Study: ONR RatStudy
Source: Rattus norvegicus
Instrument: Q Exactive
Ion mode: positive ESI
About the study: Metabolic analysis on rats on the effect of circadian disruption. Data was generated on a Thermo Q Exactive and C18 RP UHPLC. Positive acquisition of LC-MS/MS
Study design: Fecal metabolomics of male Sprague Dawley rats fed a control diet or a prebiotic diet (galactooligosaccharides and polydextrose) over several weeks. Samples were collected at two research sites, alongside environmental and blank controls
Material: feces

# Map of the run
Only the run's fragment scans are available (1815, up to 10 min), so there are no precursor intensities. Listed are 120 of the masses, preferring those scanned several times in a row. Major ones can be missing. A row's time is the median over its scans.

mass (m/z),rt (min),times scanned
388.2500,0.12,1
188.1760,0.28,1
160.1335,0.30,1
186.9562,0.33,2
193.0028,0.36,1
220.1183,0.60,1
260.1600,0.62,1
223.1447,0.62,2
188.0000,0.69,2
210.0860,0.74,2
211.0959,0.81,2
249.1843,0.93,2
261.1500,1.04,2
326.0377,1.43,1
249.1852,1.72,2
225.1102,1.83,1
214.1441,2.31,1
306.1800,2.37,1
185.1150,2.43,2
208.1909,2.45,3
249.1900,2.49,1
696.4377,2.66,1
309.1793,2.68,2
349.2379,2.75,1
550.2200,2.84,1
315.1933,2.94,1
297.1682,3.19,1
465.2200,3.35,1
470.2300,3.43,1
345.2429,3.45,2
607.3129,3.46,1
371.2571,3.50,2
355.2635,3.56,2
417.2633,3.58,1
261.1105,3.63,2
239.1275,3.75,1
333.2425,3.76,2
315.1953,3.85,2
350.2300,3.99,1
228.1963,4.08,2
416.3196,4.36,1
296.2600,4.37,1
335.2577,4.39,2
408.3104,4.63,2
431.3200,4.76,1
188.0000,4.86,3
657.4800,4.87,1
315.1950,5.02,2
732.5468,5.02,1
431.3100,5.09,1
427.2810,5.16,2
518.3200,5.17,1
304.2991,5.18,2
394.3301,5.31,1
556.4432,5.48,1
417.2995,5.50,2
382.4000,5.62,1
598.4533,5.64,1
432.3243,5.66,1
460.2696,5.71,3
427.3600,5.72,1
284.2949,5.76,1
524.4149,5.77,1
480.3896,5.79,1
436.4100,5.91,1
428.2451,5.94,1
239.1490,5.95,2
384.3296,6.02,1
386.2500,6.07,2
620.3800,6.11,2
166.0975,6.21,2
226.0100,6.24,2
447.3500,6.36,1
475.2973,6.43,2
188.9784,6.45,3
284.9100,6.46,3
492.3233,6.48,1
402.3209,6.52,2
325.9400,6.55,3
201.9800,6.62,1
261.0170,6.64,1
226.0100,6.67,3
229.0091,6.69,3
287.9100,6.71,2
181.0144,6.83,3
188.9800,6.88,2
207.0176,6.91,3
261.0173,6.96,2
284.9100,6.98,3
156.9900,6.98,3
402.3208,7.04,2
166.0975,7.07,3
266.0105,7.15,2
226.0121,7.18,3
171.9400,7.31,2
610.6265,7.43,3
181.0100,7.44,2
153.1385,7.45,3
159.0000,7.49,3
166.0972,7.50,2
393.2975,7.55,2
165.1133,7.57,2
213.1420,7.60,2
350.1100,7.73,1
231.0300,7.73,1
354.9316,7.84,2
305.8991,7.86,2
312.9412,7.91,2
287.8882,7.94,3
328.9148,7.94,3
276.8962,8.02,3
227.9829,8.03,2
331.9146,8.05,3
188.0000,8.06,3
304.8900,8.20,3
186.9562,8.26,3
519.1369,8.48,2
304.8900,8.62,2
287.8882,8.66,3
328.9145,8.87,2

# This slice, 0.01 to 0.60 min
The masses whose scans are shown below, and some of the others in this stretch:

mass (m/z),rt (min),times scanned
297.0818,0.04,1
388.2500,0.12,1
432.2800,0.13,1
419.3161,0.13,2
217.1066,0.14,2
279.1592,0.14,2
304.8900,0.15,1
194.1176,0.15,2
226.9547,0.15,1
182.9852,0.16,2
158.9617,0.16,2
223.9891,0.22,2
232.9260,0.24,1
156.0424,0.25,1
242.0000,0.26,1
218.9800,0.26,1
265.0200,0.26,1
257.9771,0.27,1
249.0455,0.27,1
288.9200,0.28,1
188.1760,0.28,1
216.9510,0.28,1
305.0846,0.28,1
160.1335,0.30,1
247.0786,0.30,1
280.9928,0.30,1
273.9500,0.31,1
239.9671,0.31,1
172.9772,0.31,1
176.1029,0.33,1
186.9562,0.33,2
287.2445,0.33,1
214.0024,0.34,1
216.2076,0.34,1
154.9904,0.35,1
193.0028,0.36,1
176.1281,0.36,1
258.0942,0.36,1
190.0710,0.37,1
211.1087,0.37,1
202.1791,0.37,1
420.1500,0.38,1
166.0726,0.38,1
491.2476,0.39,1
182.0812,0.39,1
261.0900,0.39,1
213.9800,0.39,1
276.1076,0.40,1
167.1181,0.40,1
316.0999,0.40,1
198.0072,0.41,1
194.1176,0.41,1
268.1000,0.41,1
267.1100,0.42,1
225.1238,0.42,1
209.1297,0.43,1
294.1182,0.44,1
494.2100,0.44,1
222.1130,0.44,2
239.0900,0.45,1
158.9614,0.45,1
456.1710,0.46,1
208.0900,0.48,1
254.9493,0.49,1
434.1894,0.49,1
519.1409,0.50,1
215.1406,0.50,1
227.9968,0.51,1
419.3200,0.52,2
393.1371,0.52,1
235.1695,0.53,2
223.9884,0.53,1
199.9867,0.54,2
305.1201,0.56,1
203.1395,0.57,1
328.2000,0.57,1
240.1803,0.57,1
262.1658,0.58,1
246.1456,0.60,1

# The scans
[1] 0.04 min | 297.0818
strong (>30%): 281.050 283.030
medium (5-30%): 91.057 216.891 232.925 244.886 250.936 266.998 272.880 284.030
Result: Likely metal adduct ion. This scan alone may not settle the call. (p = 0.71)

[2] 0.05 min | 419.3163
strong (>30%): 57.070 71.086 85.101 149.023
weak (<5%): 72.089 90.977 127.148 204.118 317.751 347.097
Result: Likely formula C26H42O4 ([M+H]+, ion C26H43O4+). (p = 0.98). Class: Benzene and substituted derivatives.
Peak assignments: 57.070: C4H9+ | 71.086: C5H11+ | 85.101: C6H13+ | 127.148: C9H19+ | 149.023: C8H5O3+

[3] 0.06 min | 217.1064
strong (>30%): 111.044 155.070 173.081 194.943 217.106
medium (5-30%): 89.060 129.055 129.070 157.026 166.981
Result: Tentatively Lactone G (AA-DEG), O=C1CCCCC(=O)OCCOCCO1 or a related isomer (C10H16O5, [M+H]+). (p = 0.58).
Peak assignments: 89.060: C4H9O2+ | 111.044: C6H7O2+ | 129.055: C6H9O3+ (C4H8O2 lost) | 155.070: C8H11O3+ (C2H6O2 lost) | 173.081: C8H13O4+ (C2H4O lost) | 217.106: C10H17O5+ precursor
Structure candidates for C10H16O5 [M+H]+, most likely first: Lactone G (AA-DEG), O=C1CCCCC(=O)OCCOCCO1, p=0.37 | none of these, p=0.63

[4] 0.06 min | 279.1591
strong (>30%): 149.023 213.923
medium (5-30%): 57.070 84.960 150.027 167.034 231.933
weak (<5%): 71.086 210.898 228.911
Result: Ion formula C16H23O4+; adduct and structure open. This scan alone may not settle the call. (p = 0.94).
Peak assignments: 57.070: C4H9+ | 149.023: C8H5O3+ | 167.034: C8H7O4+
Structure candidates for C16H22O4 [M+H]+, most likely first: Diisobutyl phthalate, CC(C)COC(=O)c1ccccc1C(=O)OCC(C)C, p=0.06 | Octyl hydrogen phthalate, CCCCCCCCOC(=O)c1ccccc1C(=O)O, p=0.04 | Dibutyl phthalate, CCCCOC(=O)c1ccccc1C(=O)OCCCC, p=0.03 | none of these, p=0.87

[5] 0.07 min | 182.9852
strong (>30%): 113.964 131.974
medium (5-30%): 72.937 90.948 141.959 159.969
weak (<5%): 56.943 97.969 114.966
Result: Likely inorganic or metal-containing ion. (p = 0.80)

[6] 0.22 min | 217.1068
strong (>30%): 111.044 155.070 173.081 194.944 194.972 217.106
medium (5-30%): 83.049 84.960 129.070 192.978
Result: Tentatively Lactone G (AA-DEG), O=C1CCCCC(=O)OCCOCCO1 or a related isomer (C10H16O5, [M+H]+). (p = 0.57).
Peak assignments: 83.049: C5H7O+ | 111.044: C6H7O2+ | 155.070: C8H11O3+ (C2H6O2 lost) | 173.081: C8H13O4+ (C2H4O lost) | 217.106: C10H17O5+ precursor
Structure candidates for C10H16O5 [M+H]+, most likely first: Lactone G (AA-DEG), O=C1CCCCC(=O)OCCOCCO1, p=0.36 | none of these, p=0.64

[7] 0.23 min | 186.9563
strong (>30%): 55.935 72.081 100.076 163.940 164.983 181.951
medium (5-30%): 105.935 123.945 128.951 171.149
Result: Likely inorganic or metal-containing ion. (p = 0.80)

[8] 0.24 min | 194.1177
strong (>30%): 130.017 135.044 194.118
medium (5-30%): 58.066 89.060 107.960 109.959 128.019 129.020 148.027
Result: Likely formula C11H15NO2 ([M+H]+, ion C11H16NO2+).

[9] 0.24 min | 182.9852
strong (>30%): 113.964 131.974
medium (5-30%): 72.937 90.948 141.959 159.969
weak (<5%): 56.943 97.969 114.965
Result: Likely inorganic or metal-containing ion. (p = 0.80)

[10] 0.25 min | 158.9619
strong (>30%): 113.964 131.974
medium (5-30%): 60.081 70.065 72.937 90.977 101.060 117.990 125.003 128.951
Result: Likely salt cluster ion. This scan alone may not settle the call. (p = 0.77)

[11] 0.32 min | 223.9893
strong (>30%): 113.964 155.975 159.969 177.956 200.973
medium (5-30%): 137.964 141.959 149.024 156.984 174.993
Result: Likely inorganic or metal-containing ion. (p = 0.80)

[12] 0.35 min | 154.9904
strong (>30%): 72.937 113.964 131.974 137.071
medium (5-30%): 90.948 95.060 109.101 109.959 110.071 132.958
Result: Reads as iron adduct ion (FeC4H7N2O+). (p = 0.90)

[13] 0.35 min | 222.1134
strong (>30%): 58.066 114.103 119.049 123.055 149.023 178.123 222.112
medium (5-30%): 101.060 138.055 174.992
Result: Ion formula probably C12H16NO3+. (p = 0.57).
Peak assignments: 58.066: C3H8N+ | 101.060: C5H9O2+ | 119.049: C8H7O+ | 138.055: C7H8NO2+ (C5H8O lost) | 149.023: C8H5O3+ (C4H11N lost) | 178.123: C11H16NO+ (CO2 lost) | 222.112: C12H16NO3+ precursor

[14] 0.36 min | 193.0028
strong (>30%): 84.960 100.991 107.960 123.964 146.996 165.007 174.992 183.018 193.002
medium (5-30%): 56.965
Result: Reads as calcium adduct ion (CaC4H9O6+). (p = 0.97)

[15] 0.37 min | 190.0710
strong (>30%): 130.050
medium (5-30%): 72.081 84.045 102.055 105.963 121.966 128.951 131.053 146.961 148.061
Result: Likely formula C7H11NO5 ([M+H]+, ion C7H12NO5+). (p = 0.96).
Peak assignments: 72.081: C4H10N+ | 84.045: C4H6NO+ | 102.055: C4H8NO2+ (C3H4O3 lost) | 130.050: C5H8NO3+ (C2H4O2 lost) | 148.061: C5H10NO4+ (C2H2O lost)
Structure candidates for C7H11NO5 [M+H]+, most likely first: N-acetyl-dl-glutamic acid, CC(=O)NC(CCC(=O)O)C(=O)O, p=0.14 | none of these, p=0.86

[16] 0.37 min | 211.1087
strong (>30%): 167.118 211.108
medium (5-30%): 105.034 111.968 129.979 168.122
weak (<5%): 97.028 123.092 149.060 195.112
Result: Ion formula C10H15N2O3+; adduct and structure open. This scan alone may not settle the call. (p = 0.96).
Peak assignments: 97.028: C5H5O2+ | 105.034: C7H5O+ | 123.092: C7H11N2+ (C3H4O3 lost) | 149.060: C9H9O2+ (CH6N2O lost) | 167.118: C9H15N2O+ (CO2 lost) | 211.108: C10H15N2O3+ precursor

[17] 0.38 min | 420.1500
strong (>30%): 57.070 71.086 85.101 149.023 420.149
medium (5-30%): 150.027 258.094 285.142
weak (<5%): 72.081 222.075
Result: Tentative formulas, best first: C17H26NO11+ 0.57. If C17H26NO11+: fragment formulas: 222.075 C11H12NO4+, 149.023 C8H5O3+, 85.101 C6H13+, 71.086 C5H11+, 57.070 C4H9+.

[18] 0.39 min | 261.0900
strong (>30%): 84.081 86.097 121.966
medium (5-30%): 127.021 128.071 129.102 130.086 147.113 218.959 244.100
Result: Tentative formulas, best first: C10H17N2O4S+ 0.45. Small ions: 86.097 C5H12N+, 84.081 C5H10N+. Often a marker: 86.097 (leucine or isoleucine immonium), 84.081 (lysine or pipecolate immonium); isomers are possible.

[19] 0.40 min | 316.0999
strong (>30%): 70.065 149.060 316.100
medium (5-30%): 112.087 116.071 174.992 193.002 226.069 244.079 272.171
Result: [M+Na]+ of C11H19NO8; probably N-Acetylmuramic Acid, CC(=O)NC1C(O)OC(CO)C(O)C1OC(C)C(=O)O or a near isomer. (p = 0.78).
Peak assignments: 70.065: C4H8N+ | 116.071: C5H10NO2+ | 149.060: C9H9O2+ | 226.069: C8H13NNaO5+ (C3H6O3 lost) | 244.079: C8H15NNaO6+ (C3H4O2 lost) | 316.100: C11H19NNaO8+ precursor
Structure candidates for C11H19NO8 [M+Na]+, most likely first: N-Acetylmuramic Acid, CC(=O)NC1C(O)OC(CO)C(O)C1OC(C)C(=O)O, p=0.56 | none of these, p=0.44

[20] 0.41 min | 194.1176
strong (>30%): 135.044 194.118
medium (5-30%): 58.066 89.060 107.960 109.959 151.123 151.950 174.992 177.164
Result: Likely formula C11H15NO2 ([M+H]+, ion C11H16NO2+).

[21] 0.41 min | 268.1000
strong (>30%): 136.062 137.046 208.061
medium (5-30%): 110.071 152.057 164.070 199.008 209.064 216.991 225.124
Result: No annotation.

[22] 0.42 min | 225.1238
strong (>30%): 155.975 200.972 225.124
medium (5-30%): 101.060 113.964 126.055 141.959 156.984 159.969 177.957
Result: Ion formula C11H17N2O3+; adduct and structure open. This scan alone may not settle the call. Much of the strong signal is not assigned to this ion.

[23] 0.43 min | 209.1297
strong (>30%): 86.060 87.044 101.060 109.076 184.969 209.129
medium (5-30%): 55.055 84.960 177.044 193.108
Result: Ion formula C11H17N2O2+; adduct and structure open. This scan alone may not settle the call. (p = 0.91).
Peak assignments: 55.055: C4H7+ | 86.060: C4H8NO+ | 87.044: C4H7O2+ | 101.060: C5H9O2+ | 109.076: C6H9N2+ | 209.129: C11H17N2O2+ precursor

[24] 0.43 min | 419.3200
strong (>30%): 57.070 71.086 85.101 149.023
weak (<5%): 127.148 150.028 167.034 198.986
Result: Tentative formulas, best first: C23H47O4S+ 0.27. Small ions: 85.101 C6H13+, 71.086 C5H11+, 57.070 C4H9+.

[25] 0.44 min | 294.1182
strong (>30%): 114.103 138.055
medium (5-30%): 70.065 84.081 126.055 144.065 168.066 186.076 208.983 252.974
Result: Elutes with scan 19, and together they fit one molecule, C11H19NO8, as [M+Na]+ there and [M+H]+ here. [M+H]+ of C11H19NO8; best candidate, uncertain: N-Acetylmuramic Acid, CC(=O)NC1C(O)OC(CO)C(O)C1OC(C)C(=O)O. (p = 0.61). Class: Organooxygen compounds.
Peak assignments: 70.065: C4H8N+ | 84.081: C5H10N+ | 126.055: C6H8NO2+ | 138.055: C7H8NO2+ | 144.065: C6H10NO3+ | 168.066: C8H10NO3+ | 186.076: C8H12NO4+
Structure candidates for C11H19NO8 [M+H]+, most likely first: N-Acetylmuramic Acid, CC(=O)NC1C(O)OC(CO)C(O)C1OC(C)C(=O)O, p=0.82 | none of these, p=0.18

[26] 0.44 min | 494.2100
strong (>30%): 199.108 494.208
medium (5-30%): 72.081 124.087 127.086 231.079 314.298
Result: Tentative formulas, best first: C27H32N3O4S+ 0.08. Small ions: 72.081 C4H10N+.

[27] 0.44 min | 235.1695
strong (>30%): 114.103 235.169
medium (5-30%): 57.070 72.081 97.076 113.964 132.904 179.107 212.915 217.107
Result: Ion formula C15H23O2+; adduct and structure open. This scan alone may not settle the call.

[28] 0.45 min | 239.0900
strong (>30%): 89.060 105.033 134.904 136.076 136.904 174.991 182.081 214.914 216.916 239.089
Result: Small ions: 89.060 C4H9O2+. Often a marker: 89.060 (polyethylene glycol unit); isomers are possible.

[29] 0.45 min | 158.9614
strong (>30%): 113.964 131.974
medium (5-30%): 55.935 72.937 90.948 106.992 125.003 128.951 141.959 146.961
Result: Likely salt cluster ion. (p = 0.80)

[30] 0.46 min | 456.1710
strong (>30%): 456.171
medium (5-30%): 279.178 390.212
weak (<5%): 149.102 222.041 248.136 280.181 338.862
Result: Likely formula C17H31N5O4S2 ([M+Na]+, ion C17H31N5NaO4S2+). Another ion of the same compound would help confirm this. (p = 0.81).
Peak assignments: 149.102: C4H13N4O2+ | 279.178: C12H24N4NaO2+ | 390.212: C17H29N5NaO4+ (H2S2 lost) | 456.171: C17H31N5NaO4S2+ precursor

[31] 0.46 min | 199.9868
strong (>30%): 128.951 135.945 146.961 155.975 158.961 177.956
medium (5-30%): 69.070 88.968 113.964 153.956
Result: Likely inorganic or metal-containing ion. (p = 0.80)

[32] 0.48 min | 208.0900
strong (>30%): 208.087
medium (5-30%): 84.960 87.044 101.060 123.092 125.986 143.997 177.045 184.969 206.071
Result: Small ions: 123.092 C7H11N2+.

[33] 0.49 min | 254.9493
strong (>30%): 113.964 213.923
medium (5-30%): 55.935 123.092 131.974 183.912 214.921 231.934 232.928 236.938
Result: Likely inorganic or metal-containing ion. (p = 0.80)

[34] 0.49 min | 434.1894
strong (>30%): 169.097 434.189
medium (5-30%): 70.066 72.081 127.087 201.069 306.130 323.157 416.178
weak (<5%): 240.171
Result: Appears at about the same time as scan 30, and the two masses fit one molecule, C17H31N5O4S2, as [M+Na]+ there and [M+H]+ here. That would make the ion C17H32N5O4S2+.
Peak assignments: 70.066: C4H8N+ | 72.081: C4H10N+ | 127.087: C6H11N2O+ | 169.097: C8H13N2O2+ | 240.171: C12H22N3O2+ | 306.130: C12H24N3O2S2+ | 323.157: C12H27N4O2S2+ | 416.178: C17H30N5O3S2+ (H2O lost) | 434.189: C17H32N5O4S2+ precursor

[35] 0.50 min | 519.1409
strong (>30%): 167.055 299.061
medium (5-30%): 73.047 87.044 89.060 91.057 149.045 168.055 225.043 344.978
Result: Likely siloxane background ion. (p = 0.95)

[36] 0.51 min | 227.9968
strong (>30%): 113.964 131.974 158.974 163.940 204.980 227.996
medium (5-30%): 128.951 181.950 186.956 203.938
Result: Unknown.

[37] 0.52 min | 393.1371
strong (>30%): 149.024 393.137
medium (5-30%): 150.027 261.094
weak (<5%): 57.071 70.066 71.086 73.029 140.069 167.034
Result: Mass differences fit C5H8O4 to 261.094. Small ions: 73.029 C3H5O2+, 71.086 C5H11+, 70.066 C4H8N+, 57.071 C4H9+.

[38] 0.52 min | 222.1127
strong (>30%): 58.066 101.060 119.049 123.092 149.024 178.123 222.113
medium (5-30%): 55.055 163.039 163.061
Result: Likely formula C12H15NO3 ([M+H]+, ion C12H16NO3+). (p = 0.82).
Peak assignments: 55.055: C4H7+ | 58.066: C3H8N+ | 101.060: C5H9O2+ | 119.049: C8H7O+ | 149.024: C8H5O3+ (C4H11N lost) | 163.039: C9H7O3+ (C3H9N lost) | 178.123: C11H16NO+ (CO2 lost) | 222.113: C12H16NO3+ precursor

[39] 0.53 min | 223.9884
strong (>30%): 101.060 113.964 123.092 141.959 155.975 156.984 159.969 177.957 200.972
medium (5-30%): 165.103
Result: Likely inorganic or metal-containing ion. (p = 0.80)

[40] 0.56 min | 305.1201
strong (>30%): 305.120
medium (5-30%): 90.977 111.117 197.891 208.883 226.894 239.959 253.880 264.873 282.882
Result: Small ions: 111.117 C8H15+.

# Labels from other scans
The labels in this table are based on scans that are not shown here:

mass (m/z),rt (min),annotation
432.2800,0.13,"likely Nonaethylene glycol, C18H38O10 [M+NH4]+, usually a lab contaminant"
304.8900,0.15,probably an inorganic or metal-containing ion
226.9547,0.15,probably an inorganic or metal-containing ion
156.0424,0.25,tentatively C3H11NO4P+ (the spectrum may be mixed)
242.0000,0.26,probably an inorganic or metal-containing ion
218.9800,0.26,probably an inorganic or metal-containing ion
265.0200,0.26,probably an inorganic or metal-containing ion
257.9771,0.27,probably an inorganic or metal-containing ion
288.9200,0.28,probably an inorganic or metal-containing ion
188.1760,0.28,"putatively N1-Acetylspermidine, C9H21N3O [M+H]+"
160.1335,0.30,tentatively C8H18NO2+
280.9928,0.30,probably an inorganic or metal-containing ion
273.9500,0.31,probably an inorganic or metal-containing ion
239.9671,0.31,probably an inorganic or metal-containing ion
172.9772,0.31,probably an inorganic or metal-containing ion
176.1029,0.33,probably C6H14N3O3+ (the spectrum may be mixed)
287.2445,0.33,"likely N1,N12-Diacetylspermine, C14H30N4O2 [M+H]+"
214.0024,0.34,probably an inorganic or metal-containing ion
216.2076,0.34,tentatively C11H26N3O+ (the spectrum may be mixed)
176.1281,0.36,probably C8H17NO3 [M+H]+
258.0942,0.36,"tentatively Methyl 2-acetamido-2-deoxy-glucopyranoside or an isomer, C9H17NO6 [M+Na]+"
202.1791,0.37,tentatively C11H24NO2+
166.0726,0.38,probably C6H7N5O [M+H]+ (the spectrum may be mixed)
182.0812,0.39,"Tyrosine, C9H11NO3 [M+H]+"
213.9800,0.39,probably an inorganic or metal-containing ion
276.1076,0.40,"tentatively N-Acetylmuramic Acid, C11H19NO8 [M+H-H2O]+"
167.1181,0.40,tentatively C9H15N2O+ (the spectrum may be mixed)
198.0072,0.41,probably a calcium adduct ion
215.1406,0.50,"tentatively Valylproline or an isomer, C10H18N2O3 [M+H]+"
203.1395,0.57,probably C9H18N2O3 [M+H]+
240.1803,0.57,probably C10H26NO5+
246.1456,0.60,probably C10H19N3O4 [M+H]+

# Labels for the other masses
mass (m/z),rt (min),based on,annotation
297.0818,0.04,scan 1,probably a metal adduct ion
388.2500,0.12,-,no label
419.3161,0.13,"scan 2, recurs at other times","probably C26H42O4 [M+H]+ (perhaps background, or a peak's tail)"
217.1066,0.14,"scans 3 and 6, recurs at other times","tentatively Lactone G (AA-DEG) or an isomer, C10H16O5 [M+H]+, usually a lab contaminant (perhaps background, or a peak's tail)"
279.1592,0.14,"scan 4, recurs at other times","probably C16H23O4+ (perhaps background, or a peak's tail)"
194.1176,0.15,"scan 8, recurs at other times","probably C11H15NO2 [M+H]+ (perhaps background, or a peak's tail)"
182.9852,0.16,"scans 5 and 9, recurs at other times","probably an inorganic or metal-containing ion (perhaps background, or a peak's tail)"
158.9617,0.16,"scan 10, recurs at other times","probably a salt cluster ion (perhaps background, or a peak's tail)"
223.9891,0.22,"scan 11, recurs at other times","probably an inorganic or metal-containing ion (perhaps background, or a peak's tail)"
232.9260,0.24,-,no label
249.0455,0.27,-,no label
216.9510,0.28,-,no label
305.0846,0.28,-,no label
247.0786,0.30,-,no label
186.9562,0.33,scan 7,probably an inorganic or metal-containing ion
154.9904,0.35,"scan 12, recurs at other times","probably an iron adduct ion (perhaps background, or a peak's tail)"
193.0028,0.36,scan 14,probably a calcium adduct ion
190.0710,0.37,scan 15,probably C7H11NO5 [M+H]+
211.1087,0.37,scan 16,probably C10H15N2O3+
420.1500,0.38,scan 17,no label
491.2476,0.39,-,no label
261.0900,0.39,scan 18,no label
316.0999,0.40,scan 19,"likely N-Acetylmuramic Acid or an isomer, C11H19NO8 [M+Na]+"
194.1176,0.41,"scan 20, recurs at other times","probably C11H15NO2 [M+H]+ (perhaps background, or a peak's tail)"
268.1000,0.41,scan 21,no label
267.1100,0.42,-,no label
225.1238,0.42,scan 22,probably C11H17N2O3+ (the spectrum may be mixed)
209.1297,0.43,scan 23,probably C11H17N2O2+
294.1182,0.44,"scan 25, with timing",probably [M+H]+ of the molecule that gives 316.0999 (likely N-Acetylmuramic Acid or an isomer)
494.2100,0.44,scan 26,no label
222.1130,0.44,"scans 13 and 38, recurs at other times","probably C12H15NO3 [M+H]+ (perhaps background, or a peak's tail)"
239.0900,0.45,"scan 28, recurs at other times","no label (perhaps background, or a peak's tail)"
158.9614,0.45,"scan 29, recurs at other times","probably a salt cluster ion (perhaps background, or a peak's tail)"
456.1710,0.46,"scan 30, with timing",probably [M+Na]+ of the molecule that gives 434.1894 (C17H31N5O4S2)
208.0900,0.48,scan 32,no label
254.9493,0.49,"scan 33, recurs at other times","probably an inorganic or metal-containing ion (perhaps background, or a peak's tail)"
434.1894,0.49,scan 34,probably C17H31N5O4S2 [M+H]+
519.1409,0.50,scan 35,probably a siloxane background ion
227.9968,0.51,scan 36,no label
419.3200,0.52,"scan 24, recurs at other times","no label (perhaps background, or a peak's tail)"
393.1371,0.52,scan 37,no label
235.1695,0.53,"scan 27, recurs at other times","probably C15H23O2+ (perhaps background, or a peak's tail)"
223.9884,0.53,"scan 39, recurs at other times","probably an inorganic or metal-containing ion (perhaps background, or a peak's tail)"
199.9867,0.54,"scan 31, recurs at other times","probably an inorganic or metal-containing ion (perhaps background, or a peak's tail)"
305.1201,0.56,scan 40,no label
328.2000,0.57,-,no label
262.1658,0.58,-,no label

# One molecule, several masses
- At 0.40 min, 2 masses probably come from one molecule, likely N-Acetylmuramic Acid or an isomer (C11H19NO8): 316.0999 [M+Na]+ and 294.1182 [M+H]+.
- At 0.49 min, 2 masses probably come from one molecule, C17H31N5O4S2: 434.1894 [M+H]+ and 456.1710 [M+Na]+.